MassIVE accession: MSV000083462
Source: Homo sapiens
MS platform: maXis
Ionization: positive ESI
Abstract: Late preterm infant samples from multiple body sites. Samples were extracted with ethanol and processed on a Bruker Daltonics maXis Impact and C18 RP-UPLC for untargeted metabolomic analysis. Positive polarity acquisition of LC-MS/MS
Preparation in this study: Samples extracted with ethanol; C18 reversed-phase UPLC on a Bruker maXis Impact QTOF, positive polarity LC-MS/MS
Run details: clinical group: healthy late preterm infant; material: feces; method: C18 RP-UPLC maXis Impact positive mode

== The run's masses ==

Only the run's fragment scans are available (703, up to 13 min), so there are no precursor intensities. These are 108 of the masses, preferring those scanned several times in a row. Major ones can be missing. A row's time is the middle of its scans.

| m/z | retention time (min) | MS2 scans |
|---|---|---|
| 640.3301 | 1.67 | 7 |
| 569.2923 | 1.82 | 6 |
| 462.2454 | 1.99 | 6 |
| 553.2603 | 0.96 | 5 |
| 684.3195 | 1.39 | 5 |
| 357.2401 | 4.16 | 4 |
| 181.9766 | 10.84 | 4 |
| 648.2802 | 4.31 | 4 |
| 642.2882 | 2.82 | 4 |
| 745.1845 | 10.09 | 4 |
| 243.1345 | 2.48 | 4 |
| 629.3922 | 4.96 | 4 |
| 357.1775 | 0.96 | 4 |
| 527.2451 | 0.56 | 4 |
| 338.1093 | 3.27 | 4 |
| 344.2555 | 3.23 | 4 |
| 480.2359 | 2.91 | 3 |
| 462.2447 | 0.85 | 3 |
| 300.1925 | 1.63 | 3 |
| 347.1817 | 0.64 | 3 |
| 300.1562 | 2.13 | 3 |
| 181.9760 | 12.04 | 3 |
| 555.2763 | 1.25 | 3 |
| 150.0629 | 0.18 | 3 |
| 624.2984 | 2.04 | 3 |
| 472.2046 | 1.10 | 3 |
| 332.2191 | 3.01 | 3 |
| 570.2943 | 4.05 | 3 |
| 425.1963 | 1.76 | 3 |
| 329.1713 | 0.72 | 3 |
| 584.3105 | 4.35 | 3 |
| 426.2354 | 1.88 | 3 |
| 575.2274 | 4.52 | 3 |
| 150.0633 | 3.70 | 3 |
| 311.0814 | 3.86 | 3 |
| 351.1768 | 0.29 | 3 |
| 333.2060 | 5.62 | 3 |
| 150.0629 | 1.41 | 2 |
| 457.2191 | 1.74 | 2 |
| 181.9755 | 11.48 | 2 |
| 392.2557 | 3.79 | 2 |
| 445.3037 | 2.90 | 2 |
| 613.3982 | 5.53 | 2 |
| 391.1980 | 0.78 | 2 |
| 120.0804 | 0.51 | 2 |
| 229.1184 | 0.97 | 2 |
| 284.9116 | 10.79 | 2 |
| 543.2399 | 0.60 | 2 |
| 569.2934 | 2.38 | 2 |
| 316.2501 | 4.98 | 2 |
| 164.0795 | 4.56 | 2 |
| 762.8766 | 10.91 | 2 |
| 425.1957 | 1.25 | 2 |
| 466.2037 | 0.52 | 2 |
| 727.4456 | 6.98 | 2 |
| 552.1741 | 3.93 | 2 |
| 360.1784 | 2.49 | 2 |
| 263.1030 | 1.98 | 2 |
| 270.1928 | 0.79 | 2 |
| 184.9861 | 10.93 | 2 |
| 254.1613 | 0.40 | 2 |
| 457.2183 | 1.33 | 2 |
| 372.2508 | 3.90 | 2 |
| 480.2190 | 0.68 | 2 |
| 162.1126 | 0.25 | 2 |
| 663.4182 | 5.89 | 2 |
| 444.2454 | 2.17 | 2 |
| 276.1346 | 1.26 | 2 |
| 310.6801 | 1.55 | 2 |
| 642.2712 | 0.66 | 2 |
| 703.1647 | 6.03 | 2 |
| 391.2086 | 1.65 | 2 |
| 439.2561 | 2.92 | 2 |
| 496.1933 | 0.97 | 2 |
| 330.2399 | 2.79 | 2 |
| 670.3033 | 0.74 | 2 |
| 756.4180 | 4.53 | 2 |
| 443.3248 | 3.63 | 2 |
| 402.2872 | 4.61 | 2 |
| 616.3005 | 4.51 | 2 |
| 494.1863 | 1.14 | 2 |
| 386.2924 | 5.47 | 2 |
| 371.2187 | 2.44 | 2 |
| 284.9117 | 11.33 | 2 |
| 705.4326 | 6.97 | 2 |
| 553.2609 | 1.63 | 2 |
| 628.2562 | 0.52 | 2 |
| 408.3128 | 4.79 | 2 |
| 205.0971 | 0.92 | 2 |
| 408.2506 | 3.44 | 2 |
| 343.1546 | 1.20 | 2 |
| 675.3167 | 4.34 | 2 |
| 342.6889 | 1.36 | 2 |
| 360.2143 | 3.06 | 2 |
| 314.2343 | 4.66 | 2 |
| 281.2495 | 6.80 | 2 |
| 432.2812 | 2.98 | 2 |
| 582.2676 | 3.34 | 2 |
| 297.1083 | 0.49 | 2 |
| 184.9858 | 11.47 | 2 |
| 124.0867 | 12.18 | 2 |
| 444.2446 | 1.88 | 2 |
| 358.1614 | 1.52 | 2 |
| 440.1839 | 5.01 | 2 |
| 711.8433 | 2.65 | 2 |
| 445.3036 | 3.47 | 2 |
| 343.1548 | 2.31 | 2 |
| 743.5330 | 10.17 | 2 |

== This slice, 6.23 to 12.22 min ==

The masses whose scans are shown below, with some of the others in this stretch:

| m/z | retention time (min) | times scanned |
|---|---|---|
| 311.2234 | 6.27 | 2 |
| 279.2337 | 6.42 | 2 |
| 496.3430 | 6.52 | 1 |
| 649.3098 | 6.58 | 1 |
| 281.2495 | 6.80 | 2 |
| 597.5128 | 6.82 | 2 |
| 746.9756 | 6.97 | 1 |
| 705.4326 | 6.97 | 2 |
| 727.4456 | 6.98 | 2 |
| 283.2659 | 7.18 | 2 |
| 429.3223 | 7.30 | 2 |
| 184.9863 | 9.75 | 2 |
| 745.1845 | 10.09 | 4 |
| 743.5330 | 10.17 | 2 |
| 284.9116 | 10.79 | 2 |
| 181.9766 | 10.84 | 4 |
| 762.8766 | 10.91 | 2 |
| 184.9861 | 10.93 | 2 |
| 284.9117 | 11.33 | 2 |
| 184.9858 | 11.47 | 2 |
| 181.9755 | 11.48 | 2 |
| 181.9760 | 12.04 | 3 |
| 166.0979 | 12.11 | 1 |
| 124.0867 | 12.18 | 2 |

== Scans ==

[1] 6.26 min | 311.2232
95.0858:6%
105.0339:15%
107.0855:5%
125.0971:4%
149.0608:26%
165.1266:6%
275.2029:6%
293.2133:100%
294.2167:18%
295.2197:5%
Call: Composition C18H31O4+; not identified further.
Peak formulas, by exact mass: 95.0858 C7H11+ | 105.0339 C7H5O+ | 107.0855 C8H11+ | 125.0971 C8H13O+ | 149.0608 C9H9O2+ | 165.1266 C11H17O+ | 275.2029 C18H27O2+ (loss of 2 H2O) | 293.2133 C18H29O3+ (loss of H2O)

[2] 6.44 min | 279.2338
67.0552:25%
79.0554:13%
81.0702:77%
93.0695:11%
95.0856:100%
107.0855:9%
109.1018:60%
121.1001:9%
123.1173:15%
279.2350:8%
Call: C18H30O2, seen as [M+H]+: FA 18:3. (fatty acid).
Peak formulas, by exact mass: 67.0552 C5H7+ | 79.0554 C6H7+ | 81.0702 C6H9+ | 93.0695 C7H9+ | 95.0856 C7H11+ | 107.0855 C8H11+ | 109.1018 C8H13+ | 121.1001 C9H13+ | 123.1173 C9H15+ | 279.2350 precursor

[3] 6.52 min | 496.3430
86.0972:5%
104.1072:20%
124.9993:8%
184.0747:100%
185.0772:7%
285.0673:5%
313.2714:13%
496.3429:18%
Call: Lipid: LPC 16:0 (C24H50NO7P, [M+H]+).
Peak formulas, by exact mass: 86.0972 C5H12N+ | 104.1072 C5H14NO+ | 124.9993 C2H6O4P+ | 313.2714 C19H37O3+ | 496.3429 precursor

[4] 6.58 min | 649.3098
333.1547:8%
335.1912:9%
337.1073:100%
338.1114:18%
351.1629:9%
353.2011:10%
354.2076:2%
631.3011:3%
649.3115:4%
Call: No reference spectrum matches. Candidate ion formulas, none certain: C31H45N4O11+ 0.16.

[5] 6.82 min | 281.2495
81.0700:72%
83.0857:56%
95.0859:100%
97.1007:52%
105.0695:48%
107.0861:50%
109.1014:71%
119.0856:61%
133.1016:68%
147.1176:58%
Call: Composition C18H33O2+; not identified further. Class: Fatty Acyls.
Peak formulas, by exact mass: 81.0700 C6H9+ | 83.0857 C6H11+ | 95.0859 C7H11+ | 97.1007 C7H13+ | 105.0695 C8H9+ | 107.0861 C8H11+ | 109.1014 C8H13+ | 119.0856 C9H11+ | 133.1016 C10H13+ | 147.1176 C11H15+

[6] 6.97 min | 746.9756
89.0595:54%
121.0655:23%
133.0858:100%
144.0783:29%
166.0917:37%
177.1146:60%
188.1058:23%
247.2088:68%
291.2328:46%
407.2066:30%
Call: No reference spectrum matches. No formula scored well. By mass alone: 89.0595 C4H9O2+. Possible markers: 89.0595 (polyethylene glycol unit).

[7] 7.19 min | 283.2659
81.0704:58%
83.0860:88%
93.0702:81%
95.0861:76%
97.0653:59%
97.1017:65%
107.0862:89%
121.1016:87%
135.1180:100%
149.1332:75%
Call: Composition C18H35O2+; not identified further. Class: Fatty Acyls.
Peak formulas, by exact mass: 81.0704 C6H9+ | 83.0860 C6H11+ | 93.0702 C7H9+ | 95.0861 C7H11+ | 97.0653 C6H9O+ | 97.1017 C7H13+ | 107.0862 C8H11+ | 121.1016 C9H13+ | 135.1180 C10H15+ | 149.1332 C11H17+

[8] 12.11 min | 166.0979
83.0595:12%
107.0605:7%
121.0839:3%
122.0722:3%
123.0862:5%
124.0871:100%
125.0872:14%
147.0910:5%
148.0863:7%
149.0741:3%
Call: Ion C8H12N3O+, likely [M+H]+ of C8H11N3O; structure open.
Peak formulas, by exact mass: 83.0595 C4H7N2+ (loss of C4H5NO) | 107.0605 C6H7N2+ (loss of C2H5NO) | 124.0871 C6H10N3+ (loss of C2H2O) | 148.0863 C8H10N3+ (loss of H2O)

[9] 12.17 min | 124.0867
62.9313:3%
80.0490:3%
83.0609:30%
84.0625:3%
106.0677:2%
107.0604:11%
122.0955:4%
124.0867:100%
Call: Composition C6H10N3+; not identified further. Class: Diazines.
Peak formulas, by exact mass: 80.0490 C5H6N+ (loss of CH4N2) | 83.0609 C4H7N2+ (loss of C2H3N) | 107.0604 C6H7N2+ (loss of NH3) | 124.0867 precursor

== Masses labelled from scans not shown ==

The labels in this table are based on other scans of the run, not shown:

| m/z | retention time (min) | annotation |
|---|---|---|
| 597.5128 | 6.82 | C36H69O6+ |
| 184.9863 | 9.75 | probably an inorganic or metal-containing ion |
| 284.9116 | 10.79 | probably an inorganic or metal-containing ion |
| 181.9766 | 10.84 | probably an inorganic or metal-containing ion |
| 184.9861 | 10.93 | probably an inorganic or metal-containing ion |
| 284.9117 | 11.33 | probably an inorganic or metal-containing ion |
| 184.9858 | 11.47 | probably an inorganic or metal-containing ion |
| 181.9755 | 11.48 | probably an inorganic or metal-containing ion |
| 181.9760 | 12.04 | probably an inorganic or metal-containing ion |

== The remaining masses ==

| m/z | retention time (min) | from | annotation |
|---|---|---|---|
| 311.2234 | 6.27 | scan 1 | C18H31O4+ |
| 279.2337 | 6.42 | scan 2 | putatively FA 18:3, C18H30O2 [M+H]+ |
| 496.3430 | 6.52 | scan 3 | LPC 16:0, C24H50NO7P [M+H]+ |
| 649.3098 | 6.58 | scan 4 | unassigned |
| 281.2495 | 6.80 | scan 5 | C18H33O2+ |
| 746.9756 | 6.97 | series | probably a PEG-type polymer or detergent, in a series 44.026 Da apart in neutral mass |
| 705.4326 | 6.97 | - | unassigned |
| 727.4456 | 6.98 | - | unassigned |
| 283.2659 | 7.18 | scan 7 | C18H35O2+ |
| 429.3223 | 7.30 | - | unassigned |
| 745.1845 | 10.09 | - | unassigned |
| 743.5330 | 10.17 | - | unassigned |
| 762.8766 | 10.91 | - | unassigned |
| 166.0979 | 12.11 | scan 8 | probably C8H11N3O [M+H]+ |
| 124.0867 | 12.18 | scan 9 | C6H10N3+ |